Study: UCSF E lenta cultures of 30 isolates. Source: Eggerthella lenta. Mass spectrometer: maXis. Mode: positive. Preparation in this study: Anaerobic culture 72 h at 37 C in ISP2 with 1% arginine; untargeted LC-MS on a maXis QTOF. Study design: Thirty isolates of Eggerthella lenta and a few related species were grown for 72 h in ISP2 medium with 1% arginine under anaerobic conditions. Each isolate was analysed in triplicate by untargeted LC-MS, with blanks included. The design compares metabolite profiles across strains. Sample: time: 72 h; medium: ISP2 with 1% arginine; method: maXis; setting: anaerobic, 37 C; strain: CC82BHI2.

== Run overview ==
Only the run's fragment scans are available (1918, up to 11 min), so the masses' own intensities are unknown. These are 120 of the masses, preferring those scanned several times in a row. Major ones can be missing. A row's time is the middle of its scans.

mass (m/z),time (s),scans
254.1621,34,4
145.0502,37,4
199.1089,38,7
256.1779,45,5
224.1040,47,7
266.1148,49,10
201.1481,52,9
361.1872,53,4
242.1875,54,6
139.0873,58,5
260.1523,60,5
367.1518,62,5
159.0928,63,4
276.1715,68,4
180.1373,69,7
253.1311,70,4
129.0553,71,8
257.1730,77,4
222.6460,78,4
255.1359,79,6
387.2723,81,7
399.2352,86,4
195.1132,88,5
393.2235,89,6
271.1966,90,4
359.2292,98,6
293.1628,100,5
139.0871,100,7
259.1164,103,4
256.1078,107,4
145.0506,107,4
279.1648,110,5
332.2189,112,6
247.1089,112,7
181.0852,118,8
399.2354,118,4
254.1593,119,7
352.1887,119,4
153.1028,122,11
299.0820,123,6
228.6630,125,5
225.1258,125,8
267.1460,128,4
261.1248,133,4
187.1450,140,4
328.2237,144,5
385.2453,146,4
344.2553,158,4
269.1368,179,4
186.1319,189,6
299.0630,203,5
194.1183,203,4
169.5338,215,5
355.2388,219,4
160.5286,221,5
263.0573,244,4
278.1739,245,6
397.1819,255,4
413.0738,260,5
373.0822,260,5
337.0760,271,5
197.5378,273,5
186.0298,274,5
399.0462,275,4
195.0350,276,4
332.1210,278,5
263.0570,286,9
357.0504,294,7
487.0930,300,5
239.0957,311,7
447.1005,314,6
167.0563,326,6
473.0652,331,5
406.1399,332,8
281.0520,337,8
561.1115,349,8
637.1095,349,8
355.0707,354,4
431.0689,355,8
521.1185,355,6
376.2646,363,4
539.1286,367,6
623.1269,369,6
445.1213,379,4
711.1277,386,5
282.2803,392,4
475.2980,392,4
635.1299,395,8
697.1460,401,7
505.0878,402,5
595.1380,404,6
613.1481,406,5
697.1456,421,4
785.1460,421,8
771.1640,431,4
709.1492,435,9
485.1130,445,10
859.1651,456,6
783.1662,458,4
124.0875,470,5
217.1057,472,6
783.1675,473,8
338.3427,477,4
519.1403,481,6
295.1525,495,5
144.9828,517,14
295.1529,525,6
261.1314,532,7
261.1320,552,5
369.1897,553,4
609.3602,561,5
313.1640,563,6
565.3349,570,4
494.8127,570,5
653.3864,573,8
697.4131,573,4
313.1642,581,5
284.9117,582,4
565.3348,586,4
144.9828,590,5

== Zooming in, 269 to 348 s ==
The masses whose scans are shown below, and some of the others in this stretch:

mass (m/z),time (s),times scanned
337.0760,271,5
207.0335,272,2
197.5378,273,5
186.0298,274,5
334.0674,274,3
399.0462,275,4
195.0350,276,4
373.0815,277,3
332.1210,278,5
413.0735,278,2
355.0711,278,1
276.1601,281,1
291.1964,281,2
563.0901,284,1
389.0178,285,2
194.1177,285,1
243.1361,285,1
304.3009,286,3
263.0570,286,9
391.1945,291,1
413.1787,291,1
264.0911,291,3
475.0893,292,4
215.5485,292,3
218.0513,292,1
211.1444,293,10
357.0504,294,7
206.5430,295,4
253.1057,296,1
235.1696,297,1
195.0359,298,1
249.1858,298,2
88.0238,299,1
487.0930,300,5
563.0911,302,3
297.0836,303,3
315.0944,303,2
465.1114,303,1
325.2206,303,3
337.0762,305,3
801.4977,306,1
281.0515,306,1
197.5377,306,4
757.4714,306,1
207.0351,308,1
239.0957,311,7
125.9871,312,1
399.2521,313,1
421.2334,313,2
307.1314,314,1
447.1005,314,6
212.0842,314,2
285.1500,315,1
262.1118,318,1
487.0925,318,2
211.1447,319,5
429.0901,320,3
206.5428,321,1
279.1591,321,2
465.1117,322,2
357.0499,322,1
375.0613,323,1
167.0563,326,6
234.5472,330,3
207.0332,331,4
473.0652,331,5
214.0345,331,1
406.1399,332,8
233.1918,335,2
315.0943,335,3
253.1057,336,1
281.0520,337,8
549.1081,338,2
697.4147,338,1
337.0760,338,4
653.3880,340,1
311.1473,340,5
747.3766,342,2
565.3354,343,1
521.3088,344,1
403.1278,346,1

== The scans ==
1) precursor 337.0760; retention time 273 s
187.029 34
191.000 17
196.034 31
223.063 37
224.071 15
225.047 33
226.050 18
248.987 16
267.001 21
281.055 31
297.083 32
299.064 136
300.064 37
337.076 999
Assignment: Likely siloxane background ion. (p = 0.95)

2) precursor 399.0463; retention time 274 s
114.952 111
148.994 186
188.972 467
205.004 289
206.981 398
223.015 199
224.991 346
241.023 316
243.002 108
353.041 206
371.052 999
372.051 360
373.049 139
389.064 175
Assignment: Mass differences fit CO to 371.052, CH2O2 to 353.041, C6H8O6 to 223.015. Formula: undetermined. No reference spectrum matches.

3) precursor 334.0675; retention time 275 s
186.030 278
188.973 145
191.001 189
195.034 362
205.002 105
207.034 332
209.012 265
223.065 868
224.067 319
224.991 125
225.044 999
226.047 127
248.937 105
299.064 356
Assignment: Likely siloxane background ion. (p = 0.95)

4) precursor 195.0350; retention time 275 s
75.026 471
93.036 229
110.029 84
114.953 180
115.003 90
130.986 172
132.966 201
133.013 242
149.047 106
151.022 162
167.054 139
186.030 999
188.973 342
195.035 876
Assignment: Formula: undetermined. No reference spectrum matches.

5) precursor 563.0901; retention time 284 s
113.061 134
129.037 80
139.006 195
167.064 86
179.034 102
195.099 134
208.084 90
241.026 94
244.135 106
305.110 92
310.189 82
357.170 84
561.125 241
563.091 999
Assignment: By mass alone: 113.061 C6H9O2+. Formula: undetermined. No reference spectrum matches.

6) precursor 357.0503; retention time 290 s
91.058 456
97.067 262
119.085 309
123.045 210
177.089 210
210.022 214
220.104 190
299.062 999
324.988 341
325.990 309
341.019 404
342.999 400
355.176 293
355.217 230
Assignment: By mass alone: 123.045 C7H7O2+. Formula: undetermined. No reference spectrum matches.

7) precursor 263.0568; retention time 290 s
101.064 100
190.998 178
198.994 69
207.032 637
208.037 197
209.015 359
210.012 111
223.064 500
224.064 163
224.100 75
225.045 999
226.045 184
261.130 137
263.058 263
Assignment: Likely siloxane background ion. (p = 0.95)

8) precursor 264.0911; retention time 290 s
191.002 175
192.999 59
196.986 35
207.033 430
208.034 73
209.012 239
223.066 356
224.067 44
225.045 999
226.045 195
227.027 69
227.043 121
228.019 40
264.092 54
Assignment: Likely siloxane background ion. (p = 0.95)

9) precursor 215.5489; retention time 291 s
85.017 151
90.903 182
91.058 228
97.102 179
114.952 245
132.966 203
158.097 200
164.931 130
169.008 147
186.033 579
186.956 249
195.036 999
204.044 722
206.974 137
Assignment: Formula: undetermined. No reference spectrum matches.

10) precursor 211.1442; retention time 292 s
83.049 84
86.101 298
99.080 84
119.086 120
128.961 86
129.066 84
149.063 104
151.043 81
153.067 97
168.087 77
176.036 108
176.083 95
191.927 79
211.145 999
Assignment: The ion is C11H19N2O2+. This scan alone may not settle the call.

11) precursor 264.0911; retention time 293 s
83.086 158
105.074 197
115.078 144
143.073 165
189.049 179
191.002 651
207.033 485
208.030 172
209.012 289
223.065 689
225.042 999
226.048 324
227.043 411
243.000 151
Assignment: Likely siloxane background ion. (p = 0.95)

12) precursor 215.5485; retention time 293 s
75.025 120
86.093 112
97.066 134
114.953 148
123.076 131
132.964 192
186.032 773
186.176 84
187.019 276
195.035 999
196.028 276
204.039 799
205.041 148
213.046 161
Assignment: Formula: undetermined. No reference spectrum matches.

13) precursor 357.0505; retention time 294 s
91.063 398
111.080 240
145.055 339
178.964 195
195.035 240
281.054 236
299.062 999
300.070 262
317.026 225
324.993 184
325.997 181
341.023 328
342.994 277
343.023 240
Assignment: Formula: undetermined. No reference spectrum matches.

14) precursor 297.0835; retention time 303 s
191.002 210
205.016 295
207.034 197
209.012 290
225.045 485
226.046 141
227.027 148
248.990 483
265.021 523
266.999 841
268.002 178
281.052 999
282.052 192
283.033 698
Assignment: Likely siloxane background ion. This scan alone may not settle the call. (p = 0.93)

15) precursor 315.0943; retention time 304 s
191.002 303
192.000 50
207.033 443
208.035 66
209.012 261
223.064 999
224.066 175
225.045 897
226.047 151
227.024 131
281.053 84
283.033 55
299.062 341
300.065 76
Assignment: Likely siloxane background ion. (p = 0.95)

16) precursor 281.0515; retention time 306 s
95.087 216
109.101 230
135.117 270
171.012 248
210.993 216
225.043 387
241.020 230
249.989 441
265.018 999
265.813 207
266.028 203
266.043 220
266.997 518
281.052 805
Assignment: Formula: undetermined. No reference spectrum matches.

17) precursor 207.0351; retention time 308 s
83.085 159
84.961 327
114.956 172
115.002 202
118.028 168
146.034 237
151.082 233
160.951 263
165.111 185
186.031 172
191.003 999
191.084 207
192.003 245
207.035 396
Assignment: Formula: undetermined. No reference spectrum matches.

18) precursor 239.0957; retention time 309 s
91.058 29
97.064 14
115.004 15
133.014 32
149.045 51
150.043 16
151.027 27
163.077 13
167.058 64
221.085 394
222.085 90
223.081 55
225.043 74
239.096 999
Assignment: Likely siloxane background ion. (p = 0.95)

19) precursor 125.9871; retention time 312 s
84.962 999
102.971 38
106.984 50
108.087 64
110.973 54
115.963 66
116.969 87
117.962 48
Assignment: Likely inorganic or metal-containing ion. (p = 0.80)

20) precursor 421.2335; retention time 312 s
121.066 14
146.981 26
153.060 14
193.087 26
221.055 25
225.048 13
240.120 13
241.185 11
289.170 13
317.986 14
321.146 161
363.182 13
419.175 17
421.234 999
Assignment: Tentatively Tri(butoxyethyl)phosphate, CCCCOCCOP(=O)(OCCOCCCC)OCCOCCCC (C18H39O7P, [M+Na]+). (p = 0.61). Class: Organic phosphoric acids and derivatives.
Fragment ions:
  421.234 = precursor
  321.146 = C12H27NaO6P+
  221.055 = C6H15NaO5P+
  193.087 = C11H13O3+
  121.066 = C8H9O+
Structure candidates for C18H39O7P [M+Na]+, most likely first:
  Tri(butoxyethyl)phosphate, CCCCOCCOP(=O)(OCCOCCCC)OCCOCCCC, p=0.67
  something else, p=0.33

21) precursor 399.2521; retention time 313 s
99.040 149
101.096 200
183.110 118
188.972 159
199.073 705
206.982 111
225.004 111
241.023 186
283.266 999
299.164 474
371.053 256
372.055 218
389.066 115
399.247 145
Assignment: Elutes with scan 20, and together they fit one molecule, C18H39O7P, as [M+Na]+ there and [M+H]+ here. That would make the ion C18H40O7P+.

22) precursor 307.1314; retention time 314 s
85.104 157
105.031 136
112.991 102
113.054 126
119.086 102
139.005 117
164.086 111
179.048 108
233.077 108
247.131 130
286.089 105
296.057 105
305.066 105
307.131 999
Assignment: The ion is C18H20NaO3+. Another ion of the same compound would help confirm this.

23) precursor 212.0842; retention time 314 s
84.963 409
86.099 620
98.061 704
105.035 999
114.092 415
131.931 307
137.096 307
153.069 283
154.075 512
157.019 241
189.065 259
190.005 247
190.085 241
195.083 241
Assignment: By mass alone: 98.061 C5H8NO+. Formula: undetermined. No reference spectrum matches.

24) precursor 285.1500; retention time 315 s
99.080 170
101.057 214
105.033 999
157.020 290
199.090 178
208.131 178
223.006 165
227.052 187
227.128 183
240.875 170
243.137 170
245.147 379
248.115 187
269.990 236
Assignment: The ion is C18H21O3+. This scan alone may not settle the call. Some main peaks are unassigned, so the spectrum may be mixed.

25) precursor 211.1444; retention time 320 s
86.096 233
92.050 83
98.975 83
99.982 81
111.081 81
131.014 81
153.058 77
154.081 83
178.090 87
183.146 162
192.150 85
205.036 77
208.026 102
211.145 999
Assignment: Tentative composition C11H19N2O2+.

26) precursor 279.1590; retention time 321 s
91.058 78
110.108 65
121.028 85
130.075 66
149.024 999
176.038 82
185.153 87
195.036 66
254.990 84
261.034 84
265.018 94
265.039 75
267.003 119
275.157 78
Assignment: The ion is C16H23O4+. (p = 1.00). Class: Benzene and substituted derivatives.
Fragment ions:
  149.024 = C8H5O3+
  121.028 = C7H5O2+
Structure candidates for C16H22O4 [M+H]+, most likely first:
  Octyl hydrogen phthalate, CCCCCCCCOC(=O)c1ccccc1C(=O)O, p=0.24
  Dibutyl phthalate, CCCCOC(=O)c1ccccc1C(=O)OCCCC, p=0.11
  Diisobutyl phthalate, CC(C)COC(=O)c1ccccc1C(=O)OCC(C)C, p=0.05
  Butyl isobutyl phthalate, CCCCOC(=O)c1ccccc1C(=O)OCC(C)C, p=0.05
  something else, p=0.55

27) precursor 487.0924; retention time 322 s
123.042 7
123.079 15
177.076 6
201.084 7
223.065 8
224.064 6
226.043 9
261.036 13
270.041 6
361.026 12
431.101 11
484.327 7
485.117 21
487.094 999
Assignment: Formula: undetermined. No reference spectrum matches.

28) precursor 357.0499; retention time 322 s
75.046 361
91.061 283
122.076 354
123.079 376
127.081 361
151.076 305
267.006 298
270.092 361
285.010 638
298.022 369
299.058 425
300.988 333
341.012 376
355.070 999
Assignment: Mass differences fit C4H8 to 300.988. Formula: undetermined. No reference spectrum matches.

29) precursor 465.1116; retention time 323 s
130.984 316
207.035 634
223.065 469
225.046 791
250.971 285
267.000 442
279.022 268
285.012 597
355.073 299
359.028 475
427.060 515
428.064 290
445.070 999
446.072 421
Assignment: Likely siloxane background ion. This scan alone may not settle the call. (p = 0.93)

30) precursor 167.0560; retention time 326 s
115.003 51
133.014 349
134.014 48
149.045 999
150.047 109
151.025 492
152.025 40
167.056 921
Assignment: Tentative composition C5H11O6+. Another ion of the same compound would help confirm this. (p = 0.88).
Fragment ions:
  167.056 = precursor
  151.025 = C4H7O6+
  149.045 = C5H9O5+
  133.014 = C4H5O5+
  115.003 = C4H3O4+

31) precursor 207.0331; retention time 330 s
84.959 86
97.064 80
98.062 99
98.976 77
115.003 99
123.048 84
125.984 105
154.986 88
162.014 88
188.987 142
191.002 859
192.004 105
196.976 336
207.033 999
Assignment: By mass alone: 115.003 C4H3O4+. Formula: undetermined. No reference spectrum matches.

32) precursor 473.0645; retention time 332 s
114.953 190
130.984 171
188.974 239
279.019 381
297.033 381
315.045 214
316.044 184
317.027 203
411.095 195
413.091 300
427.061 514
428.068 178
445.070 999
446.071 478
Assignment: Mass differences fit CO to 445.070, CH2O2 to 427.061, C6H8O6 to 297.033. Formula: undetermined. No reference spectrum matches.

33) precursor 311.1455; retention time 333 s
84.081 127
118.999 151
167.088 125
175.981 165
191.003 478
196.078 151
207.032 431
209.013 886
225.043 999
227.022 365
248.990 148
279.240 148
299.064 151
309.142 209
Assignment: By mass alone: 84.081 C5H10N+. Formula: undetermined. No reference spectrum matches.

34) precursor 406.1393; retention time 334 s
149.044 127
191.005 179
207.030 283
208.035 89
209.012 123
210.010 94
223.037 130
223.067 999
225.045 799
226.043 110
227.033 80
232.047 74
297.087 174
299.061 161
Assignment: Likely siloxane background ion. (p = 0.95)

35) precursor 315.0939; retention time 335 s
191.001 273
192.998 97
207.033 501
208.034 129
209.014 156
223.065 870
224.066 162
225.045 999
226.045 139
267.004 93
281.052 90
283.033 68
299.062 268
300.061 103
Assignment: Likely siloxane background ion. (p = 0.95)

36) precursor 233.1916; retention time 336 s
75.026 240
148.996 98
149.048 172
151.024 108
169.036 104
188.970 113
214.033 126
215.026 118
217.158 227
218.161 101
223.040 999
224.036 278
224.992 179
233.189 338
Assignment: Tentative composition C16H25O+. This spectrum alone may not be enough to confirm it. Some main peaks are unassigned, so the spectrum may be mixed.

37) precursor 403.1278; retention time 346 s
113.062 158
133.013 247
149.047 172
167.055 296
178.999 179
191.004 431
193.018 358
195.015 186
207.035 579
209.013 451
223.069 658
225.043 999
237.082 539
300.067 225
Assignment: Likely siloxane background ion. This scan alone may not settle the call. (p = 0.93)

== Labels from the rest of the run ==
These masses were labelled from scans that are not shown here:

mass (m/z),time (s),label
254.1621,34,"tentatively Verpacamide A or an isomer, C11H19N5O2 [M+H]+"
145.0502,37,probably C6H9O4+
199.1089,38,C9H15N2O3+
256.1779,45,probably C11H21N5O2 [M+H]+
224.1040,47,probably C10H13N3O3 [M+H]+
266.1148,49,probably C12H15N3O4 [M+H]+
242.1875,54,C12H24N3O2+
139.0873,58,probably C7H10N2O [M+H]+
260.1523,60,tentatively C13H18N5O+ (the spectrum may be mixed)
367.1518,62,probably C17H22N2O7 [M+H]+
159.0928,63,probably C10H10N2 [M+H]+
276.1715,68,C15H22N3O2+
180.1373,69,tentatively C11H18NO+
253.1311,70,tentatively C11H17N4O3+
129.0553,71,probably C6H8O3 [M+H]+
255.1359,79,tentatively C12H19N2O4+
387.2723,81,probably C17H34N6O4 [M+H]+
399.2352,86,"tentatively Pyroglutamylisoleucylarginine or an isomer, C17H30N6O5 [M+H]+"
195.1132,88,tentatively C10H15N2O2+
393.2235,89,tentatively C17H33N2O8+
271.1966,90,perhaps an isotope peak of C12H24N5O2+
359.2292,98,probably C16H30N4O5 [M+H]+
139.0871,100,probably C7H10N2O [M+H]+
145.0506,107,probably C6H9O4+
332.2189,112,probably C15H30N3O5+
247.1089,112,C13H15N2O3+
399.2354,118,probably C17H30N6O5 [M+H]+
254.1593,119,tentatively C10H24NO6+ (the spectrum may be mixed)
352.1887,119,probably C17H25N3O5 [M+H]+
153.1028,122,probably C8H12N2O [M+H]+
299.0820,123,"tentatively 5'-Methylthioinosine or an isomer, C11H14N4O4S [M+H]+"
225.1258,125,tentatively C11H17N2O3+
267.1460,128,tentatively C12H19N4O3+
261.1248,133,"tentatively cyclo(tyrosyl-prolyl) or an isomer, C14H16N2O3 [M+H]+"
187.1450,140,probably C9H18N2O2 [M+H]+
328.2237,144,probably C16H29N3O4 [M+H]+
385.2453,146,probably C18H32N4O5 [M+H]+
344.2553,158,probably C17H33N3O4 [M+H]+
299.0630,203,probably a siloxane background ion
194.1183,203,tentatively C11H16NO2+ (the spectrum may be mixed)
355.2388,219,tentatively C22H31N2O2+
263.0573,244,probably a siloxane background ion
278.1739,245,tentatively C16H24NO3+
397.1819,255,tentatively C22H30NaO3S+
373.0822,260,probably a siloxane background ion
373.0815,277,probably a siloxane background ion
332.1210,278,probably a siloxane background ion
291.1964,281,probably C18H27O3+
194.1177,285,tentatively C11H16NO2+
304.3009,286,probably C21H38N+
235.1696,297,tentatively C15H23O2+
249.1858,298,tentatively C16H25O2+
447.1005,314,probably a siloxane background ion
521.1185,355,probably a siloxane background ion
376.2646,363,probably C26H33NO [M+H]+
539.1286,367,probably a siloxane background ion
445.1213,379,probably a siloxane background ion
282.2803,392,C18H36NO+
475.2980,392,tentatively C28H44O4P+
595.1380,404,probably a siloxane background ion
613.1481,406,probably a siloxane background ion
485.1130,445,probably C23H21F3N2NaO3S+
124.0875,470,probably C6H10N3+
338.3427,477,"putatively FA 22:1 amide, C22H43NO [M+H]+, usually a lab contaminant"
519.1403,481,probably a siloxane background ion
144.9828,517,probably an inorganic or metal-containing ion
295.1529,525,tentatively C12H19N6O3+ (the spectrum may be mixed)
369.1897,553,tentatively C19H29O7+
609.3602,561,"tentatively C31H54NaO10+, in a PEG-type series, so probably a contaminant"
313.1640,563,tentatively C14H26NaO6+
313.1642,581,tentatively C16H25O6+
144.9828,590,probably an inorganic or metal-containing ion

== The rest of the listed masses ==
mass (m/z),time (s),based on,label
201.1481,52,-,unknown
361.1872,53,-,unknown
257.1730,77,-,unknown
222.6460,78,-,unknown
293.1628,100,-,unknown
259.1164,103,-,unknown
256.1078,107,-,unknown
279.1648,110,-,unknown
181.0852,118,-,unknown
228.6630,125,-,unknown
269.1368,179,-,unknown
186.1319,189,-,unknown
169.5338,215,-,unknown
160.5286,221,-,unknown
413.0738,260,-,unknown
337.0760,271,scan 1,probably a siloxane background ion
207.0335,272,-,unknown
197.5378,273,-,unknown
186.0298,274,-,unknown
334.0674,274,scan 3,probably a siloxane background ion
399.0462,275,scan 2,unknown
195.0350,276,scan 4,unknown
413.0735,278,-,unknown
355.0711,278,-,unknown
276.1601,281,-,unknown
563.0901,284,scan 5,unknown
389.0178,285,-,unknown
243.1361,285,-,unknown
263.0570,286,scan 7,probably a siloxane background ion
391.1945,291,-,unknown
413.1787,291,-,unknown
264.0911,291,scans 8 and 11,probably a siloxane background ion
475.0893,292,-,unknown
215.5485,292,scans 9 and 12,unknown
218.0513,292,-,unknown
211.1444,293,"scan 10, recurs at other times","probably C11H19N2O2+ (perhaps background, or a peak's tail)"
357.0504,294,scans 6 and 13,unknown
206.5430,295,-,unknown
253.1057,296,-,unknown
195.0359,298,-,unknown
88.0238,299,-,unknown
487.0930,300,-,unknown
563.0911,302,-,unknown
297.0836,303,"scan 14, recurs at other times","probably a siloxane background ion (perhaps background, or a peak's tail)"
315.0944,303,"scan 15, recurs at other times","probably a siloxane background ion (perhaps background, or a peak's tail)"
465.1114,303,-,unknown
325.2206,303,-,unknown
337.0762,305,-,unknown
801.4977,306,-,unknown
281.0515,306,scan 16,unknown
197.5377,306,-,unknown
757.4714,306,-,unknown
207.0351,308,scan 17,unknown
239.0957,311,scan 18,probably a siloxane background ion
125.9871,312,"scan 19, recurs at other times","probably an inorganic or metal-containing ion (perhaps background, or a peak's tail)"
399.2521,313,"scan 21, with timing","probably [M+H]+ of the molecule that gives 421.2334 (tentatively Tri(butoxyethyl)phosphate), usually a lab contaminant"
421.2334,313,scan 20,"tentatively Tri(butoxyethyl)phosphate, C18H39O7P [M+Na]+, usually a lab contaminant"
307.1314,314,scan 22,probably C18H20NaO3+
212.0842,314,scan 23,unknown
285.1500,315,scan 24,probably C18H21O3+ (the spectrum may be mixed)
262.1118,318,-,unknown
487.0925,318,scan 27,unknown
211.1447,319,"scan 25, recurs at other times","tentatively C11H19N2O2+ (perhaps background, or a peak's tail)"
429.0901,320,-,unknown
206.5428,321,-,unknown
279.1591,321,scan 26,C16H23O4+
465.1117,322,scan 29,probably a siloxane background ion
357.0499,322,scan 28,unknown
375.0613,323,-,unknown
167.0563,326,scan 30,tentatively C5H11O6+
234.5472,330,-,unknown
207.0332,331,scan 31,unknown
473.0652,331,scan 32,unknown
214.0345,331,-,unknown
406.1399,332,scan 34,probably a siloxane background ion
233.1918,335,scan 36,tentatively C16H25O+ (the spectrum may be mixed)
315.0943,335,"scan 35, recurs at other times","probably a siloxane background ion (perhaps background, or a peak's tail)"
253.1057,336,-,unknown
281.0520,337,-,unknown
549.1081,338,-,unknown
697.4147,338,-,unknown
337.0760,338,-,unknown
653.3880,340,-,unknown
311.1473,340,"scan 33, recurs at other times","unknown (perhaps background, or a peak's tail)"
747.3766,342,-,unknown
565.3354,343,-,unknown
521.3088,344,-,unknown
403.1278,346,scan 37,probably a siloxane background ion
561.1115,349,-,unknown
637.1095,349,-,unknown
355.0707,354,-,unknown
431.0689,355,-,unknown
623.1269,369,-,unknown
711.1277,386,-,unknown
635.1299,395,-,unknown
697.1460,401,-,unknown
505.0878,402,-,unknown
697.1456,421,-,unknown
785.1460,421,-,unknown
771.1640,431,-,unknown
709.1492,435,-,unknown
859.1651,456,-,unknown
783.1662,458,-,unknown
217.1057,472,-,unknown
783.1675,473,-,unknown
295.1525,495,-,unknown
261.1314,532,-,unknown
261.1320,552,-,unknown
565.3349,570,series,"likely an ethoxylated polymer, one of a series 44.026 Da apart in neutral mass"
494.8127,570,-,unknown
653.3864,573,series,"likely an ethoxylated polymer, one of a series 44.026 Da apart in neutral mass"
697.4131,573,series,"likely an ethoxylated polymer, one of a series 44.026 Da apart in neutral mass"
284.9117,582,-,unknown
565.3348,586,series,"likely an ethoxylated polymer, one of a series 44.026 Da apart in neutral mass"

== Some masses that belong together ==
- At 313 s, 2 masses probably come from one molecule, tentatively Tri(butoxyethyl)phosphate (C18H39O7P), usually a lab contaminant: 421.2334 [M+Na]+ and 399.2521 [M+H]+.